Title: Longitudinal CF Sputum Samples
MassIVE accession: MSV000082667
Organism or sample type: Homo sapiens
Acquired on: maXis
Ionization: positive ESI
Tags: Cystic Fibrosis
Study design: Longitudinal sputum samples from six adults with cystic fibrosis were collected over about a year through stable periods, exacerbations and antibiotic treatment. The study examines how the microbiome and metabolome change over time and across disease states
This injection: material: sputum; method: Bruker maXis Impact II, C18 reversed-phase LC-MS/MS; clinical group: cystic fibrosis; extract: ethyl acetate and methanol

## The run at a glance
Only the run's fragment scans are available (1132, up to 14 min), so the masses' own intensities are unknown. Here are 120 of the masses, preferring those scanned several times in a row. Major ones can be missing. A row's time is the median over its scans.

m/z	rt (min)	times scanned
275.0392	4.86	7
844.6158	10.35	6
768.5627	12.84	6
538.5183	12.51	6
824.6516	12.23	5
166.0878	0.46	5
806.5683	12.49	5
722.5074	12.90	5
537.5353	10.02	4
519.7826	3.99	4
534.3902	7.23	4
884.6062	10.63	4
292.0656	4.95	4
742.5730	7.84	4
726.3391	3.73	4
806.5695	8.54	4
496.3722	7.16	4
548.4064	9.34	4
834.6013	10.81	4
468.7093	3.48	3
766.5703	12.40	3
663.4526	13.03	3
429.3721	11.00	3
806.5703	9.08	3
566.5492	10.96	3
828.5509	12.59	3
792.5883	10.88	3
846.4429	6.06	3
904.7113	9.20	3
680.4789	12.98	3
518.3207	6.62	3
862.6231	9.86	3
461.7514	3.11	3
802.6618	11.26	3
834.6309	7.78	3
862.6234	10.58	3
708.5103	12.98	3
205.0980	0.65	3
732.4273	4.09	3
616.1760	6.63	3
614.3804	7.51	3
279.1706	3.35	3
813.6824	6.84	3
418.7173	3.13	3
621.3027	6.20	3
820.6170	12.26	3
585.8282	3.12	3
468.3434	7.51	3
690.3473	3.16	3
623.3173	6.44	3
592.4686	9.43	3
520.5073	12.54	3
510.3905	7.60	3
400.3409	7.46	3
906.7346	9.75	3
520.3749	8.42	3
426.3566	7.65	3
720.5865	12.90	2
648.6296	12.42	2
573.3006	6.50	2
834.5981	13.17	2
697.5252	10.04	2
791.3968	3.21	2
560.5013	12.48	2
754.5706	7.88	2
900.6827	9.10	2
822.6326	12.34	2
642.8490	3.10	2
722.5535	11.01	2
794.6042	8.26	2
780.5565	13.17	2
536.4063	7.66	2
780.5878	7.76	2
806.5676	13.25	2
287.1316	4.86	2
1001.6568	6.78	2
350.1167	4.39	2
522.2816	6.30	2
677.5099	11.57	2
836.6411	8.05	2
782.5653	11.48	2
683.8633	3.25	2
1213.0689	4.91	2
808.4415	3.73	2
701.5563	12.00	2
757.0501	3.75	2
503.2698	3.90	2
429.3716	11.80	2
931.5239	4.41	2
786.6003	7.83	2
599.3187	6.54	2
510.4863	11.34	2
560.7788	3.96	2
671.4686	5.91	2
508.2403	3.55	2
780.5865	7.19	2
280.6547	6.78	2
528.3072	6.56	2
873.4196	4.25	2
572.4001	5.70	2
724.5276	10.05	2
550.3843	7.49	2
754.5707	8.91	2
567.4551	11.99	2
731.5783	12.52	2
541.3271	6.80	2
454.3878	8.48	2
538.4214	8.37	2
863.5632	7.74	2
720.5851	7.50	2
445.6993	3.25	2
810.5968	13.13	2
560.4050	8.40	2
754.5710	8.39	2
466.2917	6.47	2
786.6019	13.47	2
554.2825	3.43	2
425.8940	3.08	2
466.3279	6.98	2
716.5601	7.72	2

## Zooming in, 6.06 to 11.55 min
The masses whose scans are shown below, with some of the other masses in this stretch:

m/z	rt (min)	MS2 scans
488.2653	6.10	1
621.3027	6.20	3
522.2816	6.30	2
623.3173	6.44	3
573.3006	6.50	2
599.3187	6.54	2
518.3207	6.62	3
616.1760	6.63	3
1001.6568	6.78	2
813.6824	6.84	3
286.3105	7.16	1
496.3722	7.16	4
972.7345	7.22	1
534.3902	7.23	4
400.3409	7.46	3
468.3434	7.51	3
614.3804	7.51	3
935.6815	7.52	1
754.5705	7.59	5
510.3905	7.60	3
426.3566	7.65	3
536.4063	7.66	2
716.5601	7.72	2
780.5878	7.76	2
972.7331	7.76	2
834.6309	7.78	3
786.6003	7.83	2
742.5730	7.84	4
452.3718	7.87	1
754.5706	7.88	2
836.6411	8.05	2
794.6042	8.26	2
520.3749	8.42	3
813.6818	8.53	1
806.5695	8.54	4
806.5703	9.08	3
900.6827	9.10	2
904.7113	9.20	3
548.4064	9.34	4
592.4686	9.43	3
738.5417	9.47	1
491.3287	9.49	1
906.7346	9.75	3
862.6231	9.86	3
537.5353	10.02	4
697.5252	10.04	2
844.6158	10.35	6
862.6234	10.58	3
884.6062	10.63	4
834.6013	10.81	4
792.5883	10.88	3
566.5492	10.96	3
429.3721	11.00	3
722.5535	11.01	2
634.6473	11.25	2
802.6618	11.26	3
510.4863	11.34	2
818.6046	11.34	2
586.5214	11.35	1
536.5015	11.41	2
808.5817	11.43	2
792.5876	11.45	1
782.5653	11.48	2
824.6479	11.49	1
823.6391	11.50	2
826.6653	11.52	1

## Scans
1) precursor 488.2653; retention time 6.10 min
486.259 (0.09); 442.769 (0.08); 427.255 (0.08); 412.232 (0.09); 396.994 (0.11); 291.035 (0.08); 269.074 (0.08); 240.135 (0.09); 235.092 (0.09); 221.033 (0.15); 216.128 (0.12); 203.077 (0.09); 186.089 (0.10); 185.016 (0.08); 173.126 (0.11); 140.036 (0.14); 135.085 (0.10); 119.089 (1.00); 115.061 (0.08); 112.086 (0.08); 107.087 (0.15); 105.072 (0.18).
Small ions: 112.086 C5H10N3+, 107.087 C8H11+. No confident formula. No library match.

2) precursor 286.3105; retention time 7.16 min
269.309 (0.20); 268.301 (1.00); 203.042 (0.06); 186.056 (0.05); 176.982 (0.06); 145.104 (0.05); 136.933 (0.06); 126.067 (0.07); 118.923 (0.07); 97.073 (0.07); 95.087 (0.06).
C18H40NO+; most likely C18H39NO as [M+H]+. No structure assigned. (p = 0.92).
Peak assignments:
268.301 C18H38N+ (loss of H2O)

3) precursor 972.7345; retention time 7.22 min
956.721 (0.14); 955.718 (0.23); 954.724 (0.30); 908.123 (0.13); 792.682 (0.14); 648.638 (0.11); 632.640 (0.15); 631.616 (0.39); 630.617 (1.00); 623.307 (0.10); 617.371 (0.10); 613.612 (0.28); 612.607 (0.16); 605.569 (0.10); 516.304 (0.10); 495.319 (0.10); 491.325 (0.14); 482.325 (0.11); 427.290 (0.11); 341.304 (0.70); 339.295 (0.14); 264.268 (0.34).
C54H102NO13+; most likely C54H101NO13 as [M+H]+. No structure assigned. (p = 0.97).
Peak assignments:
264.268 C18H34N+
341.304 C21H41O3+
427.290 C20H43O9+
482.325 C30H44NO4+
491.325 C28H45NO6+•
516.304 C22H46NO12+
612.607 C42H78NO+
613.612 C39H81O4+
630.617 C42H80NO2+
792.682 C52H90NO4+
954.724 C54H100NO12+ (loss of H2O)
956.721 C54H100O13+•

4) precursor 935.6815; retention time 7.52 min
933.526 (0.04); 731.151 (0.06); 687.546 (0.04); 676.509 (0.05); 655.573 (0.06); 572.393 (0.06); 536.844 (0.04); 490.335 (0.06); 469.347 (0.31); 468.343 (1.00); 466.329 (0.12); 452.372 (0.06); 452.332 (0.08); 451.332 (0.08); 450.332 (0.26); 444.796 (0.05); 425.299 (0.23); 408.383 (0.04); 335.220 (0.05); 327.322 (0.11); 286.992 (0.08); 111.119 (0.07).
The ion is C46H101N2O12P2+. (p = 0.98).
Peak assignments:
335.220 C20H31O4+
408.383 C26H50NO2+
450.332 C23H49NO5P+
452.332 C33H42N+
452.372 C27H50NO4+
468.343 C23H51NO6P+
572.393 C27H59NO9P+
687.546 C36H81O7P2+

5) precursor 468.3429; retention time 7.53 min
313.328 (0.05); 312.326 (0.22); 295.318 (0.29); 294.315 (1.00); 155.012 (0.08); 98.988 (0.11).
Likely the lipid LPE O-18:0 (C23H50NO6P, [M+H]+). (p = 0.89).
Peak assignments:
294.315 C20H40N+
312.326 C20H42NO+ (loss of C3H9O5P)

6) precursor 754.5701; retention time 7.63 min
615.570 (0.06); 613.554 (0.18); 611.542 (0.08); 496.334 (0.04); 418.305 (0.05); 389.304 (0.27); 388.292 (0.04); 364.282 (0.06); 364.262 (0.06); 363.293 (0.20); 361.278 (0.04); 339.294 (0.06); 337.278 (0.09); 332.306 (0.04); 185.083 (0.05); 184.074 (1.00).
The ion is C43H81NO7P+. (p = 0.99). Likely class: Glycerophospholipids.
Peak assignments:
363.293 C26H37N+•
389.304 C25H41O3+
611.542 C41H71O3+
613.554 C41H73O3+ (loss of C2H8NO4P)
615.570 C41H75O3+ (loss of C2H6NO4P)

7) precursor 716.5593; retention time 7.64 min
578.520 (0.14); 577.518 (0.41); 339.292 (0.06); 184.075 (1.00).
Level 3: PC O-32:2 | C40H78NO7P | [M+H]+.
Peak assignments:
577.518 C37H69O4+ (loss of C3H10NO3P)

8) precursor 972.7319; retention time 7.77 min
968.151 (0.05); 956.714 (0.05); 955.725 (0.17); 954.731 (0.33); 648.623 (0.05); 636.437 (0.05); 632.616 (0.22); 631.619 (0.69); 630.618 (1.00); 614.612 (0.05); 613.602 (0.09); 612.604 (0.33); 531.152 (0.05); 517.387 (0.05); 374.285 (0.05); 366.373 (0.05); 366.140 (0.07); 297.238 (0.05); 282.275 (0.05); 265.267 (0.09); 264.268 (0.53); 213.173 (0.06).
C54H102NO13+; most likely C54H101NO13 as [M+H]+. No structure assigned. (p = 0.95). Likely class: Sphingolipids.
Peak assignments:
264.268 C18H34N+
366.140 C14H24NO10+
366.373 C24H48NO+
374.285 C27H36N+
517.387 C32H53O5+
614.612 C38H80NO4+
630.618 C42H80NO2+
955.725 C54H101NO12+•

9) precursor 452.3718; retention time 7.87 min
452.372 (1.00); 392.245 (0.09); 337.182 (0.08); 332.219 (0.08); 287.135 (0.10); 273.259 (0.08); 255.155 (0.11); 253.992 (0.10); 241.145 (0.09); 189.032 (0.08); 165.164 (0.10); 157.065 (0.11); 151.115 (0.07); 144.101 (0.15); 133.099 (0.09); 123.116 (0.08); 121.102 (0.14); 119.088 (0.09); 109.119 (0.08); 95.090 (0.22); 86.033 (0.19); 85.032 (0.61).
Tentative composition C27H50NO4+.

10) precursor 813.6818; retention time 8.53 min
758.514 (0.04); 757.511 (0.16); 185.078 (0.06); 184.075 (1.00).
C47H94N2O6P+; most likely C47H93N2O6P as [M+H]+. No structure assigned. (p = 0.93). Likely class: Sphingolipids.
Peak assignments:
184.075 C12H10NO+

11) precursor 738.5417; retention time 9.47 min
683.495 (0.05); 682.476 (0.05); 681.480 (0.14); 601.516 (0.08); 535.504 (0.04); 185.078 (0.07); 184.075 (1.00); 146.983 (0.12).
C42H77NO7P+; most likely C42H76NO7P as [M+H]+. No structure assigned. (p = 0.94). Likely class: Glycerophospholipids.
Peak assignments:
146.983 C4H4O4P+
184.075 C12H10NO+
601.516 C39H69O4+ (loss of C3H8NO3P)
682.476 C38H69NO7P+ (loss of C4H8)

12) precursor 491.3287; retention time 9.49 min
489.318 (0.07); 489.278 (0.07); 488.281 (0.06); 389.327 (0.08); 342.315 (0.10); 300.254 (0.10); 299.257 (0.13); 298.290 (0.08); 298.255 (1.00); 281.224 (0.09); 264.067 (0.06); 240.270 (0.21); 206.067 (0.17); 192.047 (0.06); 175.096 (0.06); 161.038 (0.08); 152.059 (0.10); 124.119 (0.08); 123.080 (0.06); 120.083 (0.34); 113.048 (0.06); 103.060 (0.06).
C28H47N2O3S+; most likely C28H46N2O3S as [M+H]+. No structure assigned. (p = 0.91).
Peak assignments:
120.083 C5H14NS+
123.080 C8H11O+
192.047 C10H10NOS+
240.270 C16H34N+
281.224 C16H29N2O2+
298.255 C18H36NS+ (loss of C10H11NO3)
300.254 C17H34NO3+ (loss of C11H13NS)
342.315 C24H40N+ (loss of C4H7NO3S)
Possible structures for C28H46N2O3S [M+H]+ (probability):
CCCCCCCCCCCCCCCC1NC(C(=O)NC(Cc2ccccc2)C(=O)O)CS1 (in silico) 0.19
other 0.81

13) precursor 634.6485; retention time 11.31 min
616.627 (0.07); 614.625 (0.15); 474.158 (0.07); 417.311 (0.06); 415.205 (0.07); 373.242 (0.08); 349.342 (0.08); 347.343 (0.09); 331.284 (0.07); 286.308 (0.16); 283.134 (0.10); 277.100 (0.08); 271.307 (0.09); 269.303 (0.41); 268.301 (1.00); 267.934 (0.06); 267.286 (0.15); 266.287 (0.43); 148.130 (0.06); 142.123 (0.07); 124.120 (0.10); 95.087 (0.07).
Tentative composition C42H84NO2+.

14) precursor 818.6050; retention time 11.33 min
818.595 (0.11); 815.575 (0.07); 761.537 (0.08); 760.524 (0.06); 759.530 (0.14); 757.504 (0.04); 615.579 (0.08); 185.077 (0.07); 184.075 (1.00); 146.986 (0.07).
C48H85NO7P+; most likely C48H84NO7P as [M+H]+. No structure assigned. (p = 0.82). Likely class: Glycerophospholipids.
Peak assignments:
759.530 C45H76O7P+ (loss of C3H9N)
760.524 C44H75NO7P+ (loss of C4H10)

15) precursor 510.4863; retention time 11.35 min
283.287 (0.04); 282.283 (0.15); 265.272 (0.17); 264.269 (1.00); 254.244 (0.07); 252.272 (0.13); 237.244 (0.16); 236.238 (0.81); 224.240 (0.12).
Tentatively the lipid Cer 32:1;O2 (C32H63NO3, [M+H]+). (p = 0.59).
Peak assignments:
236.238 C16H30N+
264.269 C18H34N+

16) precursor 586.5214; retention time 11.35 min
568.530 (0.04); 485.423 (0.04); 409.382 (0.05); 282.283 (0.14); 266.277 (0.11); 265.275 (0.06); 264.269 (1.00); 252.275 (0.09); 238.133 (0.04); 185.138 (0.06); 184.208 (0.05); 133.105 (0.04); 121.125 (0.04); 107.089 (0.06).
Likely the lipid Cer 38:5;O2 (C38H67NO3, [M+H]+). A better scan would help confirm this. (p = 0.80).
Peak assignments:
264.269 C18H34N+
409.382 C30H49+ (loss of C8H19NO3)

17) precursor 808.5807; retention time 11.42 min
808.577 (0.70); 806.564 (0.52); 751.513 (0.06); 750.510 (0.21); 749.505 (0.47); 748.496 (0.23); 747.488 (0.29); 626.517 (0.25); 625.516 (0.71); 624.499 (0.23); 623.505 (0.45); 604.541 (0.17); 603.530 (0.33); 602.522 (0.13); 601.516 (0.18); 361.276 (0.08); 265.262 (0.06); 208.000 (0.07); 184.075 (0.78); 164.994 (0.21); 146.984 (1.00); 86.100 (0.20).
Neutral losses: C3H9N to 749.505. No confident formula. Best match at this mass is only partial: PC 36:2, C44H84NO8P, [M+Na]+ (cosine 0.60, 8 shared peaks). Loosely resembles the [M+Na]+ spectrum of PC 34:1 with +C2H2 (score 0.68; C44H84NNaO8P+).

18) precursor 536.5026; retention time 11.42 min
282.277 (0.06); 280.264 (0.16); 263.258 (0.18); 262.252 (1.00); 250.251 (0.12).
Tentatively the lipid Cer 34:2;O2 (C34H65NO3, [M+H]+). (p = 0.54).
Peak assignments:
250.251 C17H32N+
262.252 C18H32N+
280.264 C18H34NO+

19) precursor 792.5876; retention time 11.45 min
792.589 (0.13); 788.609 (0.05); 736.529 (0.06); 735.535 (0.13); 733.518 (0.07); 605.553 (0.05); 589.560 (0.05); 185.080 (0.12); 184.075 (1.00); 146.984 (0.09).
Tentatively the lipid PC O-38:6 (C46H82NO7P, [M+H]+). A better scan would help confirm this. (p = 0.69).
Peak assignments:
146.984 C4H4O4P+
184.075 C12H10NO+
733.518 C43H74O7P+ (loss of C3H9N)
736.529 C42H75NO7P+ (loss of C4H8)
792.589 C46H83NO7P+ (precursor)

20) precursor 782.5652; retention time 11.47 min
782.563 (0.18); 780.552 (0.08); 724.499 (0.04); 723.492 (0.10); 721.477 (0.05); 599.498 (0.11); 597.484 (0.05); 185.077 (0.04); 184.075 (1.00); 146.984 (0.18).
Tentative composition C42H82NNaO8P+. (p = 0.64). Likely class: Glycerophospholipids.
Peak assignments:
146.984 C4H4O4P+
184.075 C12H10NO+
723.492 C39H73NaO8P+ (loss of C3H9N)
782.563 C42H82NNaO8P+ (precursor)

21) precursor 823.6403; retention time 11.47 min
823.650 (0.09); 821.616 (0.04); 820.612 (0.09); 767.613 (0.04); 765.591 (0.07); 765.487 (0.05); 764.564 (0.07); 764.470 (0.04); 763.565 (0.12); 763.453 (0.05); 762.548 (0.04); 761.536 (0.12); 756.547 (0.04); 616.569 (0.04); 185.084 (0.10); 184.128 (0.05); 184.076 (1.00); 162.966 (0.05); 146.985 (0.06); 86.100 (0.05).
Tentatively the lipid PC O-40:5 (C48H88NO7P, [M+H]+). What was isolated is the M+1 isotope of that ion. (p = 0.64)

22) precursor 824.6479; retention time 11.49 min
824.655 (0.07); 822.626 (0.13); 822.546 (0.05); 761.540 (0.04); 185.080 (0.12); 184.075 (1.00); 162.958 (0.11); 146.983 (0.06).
C48H91NO7P+; most likely C48H90NO7P as [M+H]+. No structure assigned. (p = 0.78).
Peak assignments:
146.983 C4H4O4P+
184.075 C12H10NO+
824.655 C48H91NO7P+ (precursor)

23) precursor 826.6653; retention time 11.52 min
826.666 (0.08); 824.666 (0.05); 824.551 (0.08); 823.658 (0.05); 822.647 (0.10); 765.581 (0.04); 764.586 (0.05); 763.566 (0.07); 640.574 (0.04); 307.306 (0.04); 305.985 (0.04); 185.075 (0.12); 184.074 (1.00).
Tentative composition C48H93NO7P+. (p = 0.64)

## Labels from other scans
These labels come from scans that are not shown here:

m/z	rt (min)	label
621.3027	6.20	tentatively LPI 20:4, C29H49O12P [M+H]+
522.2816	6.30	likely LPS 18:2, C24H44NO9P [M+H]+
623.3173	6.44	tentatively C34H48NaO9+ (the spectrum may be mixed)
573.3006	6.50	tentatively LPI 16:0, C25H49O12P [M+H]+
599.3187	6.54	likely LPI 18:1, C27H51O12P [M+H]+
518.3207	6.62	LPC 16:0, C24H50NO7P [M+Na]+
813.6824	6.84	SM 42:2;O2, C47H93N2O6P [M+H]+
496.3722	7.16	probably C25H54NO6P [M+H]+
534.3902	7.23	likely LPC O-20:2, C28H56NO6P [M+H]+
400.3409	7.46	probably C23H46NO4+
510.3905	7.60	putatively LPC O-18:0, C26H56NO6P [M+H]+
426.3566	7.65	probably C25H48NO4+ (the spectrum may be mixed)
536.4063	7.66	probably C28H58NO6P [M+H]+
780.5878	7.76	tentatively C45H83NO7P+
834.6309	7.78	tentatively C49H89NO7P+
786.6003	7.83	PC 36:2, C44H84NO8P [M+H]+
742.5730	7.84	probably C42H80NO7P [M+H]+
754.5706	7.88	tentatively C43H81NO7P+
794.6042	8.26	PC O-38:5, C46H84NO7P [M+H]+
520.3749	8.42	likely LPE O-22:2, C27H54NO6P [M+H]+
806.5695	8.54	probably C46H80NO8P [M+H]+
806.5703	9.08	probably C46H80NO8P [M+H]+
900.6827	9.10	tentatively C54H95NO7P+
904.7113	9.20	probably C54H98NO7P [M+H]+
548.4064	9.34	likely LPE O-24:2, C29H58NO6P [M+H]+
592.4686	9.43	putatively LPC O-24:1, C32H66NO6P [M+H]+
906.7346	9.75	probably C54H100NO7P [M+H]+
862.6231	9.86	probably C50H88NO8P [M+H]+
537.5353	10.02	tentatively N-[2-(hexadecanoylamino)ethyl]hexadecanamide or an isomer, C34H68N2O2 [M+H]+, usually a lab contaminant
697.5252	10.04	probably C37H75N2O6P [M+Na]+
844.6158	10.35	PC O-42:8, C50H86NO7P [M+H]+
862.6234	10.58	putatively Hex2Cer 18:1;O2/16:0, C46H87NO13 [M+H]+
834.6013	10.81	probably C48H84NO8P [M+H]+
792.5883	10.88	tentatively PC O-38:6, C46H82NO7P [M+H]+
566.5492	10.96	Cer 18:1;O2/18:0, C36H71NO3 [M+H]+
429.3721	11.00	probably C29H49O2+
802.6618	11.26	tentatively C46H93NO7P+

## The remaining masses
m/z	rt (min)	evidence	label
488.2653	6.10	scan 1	unlabelled
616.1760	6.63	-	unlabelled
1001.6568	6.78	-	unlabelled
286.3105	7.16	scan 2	probably C18H39NO [M+H]+
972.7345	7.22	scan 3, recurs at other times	probably C54H101NO13 [M+H]+ (perhaps background, or a peak's tail)
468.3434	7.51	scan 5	likely LPE O-18:0, C23H50NO6P [M+H]+
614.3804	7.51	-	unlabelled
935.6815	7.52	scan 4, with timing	probably [2M+H]+ of the molecule that gives 468.3434 (likely LPE O-18:0)
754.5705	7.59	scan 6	C43H81NO7P+
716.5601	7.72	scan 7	PC O-32:2, C40H78NO7P [M+H]+
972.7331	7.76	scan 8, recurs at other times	probably C54H101NO13 [M+H]+ (perhaps background, or a peak's tail)
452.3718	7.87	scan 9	tentatively C27H50NO4+
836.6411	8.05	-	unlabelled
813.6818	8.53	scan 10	probably C47H93N2O6P [M+H]+
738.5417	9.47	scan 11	probably C42H76NO7P [M+H]+
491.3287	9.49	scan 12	probably C28H46N2O3S [M+H]+
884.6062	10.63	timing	probably [M+Na]+ of the molecule that gives 862.6234 (putatively Hex2Cer 18:1;O2/16:0)
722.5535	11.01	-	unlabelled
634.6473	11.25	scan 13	tentatively C42H84NO2+
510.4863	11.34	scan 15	tentatively Cer 32:1;O2, C32H63NO3 [M+H]+
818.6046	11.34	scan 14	probably C48H84NO7P [M+H]+
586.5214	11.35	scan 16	likely Cer 38:5;O2, C38H67NO3 [M+H]+
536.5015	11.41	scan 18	tentatively Cer 34:2;O2, C34H65NO3 [M+H]+
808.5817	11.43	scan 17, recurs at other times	unlabelled (perhaps background, or a peak's tail)
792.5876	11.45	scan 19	tentatively PC O-38:6, C46H82NO7P [M+H]+
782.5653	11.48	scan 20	tentatively C42H82NNaO8P+
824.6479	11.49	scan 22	probably C48H90NO7P [M+H]+
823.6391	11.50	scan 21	perhaps an isotope peak of C48H89NO7P+
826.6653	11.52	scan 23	tentatively C48H93NO7P+

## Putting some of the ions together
- At 7.51 min, 2 masses probably come from one molecule, likely LPE O-18:0 (C23H50NO6P): 468.3434 [M+H]+ and 935.6815 [2M+H]+.
- At 10.58 min, 2 masses probably come from one molecule, putatively Hex2Cer 18:1;O2/16:0 (C46H87NO13): 862.6234 [M+H]+ and 884.6062 [M+Na]+.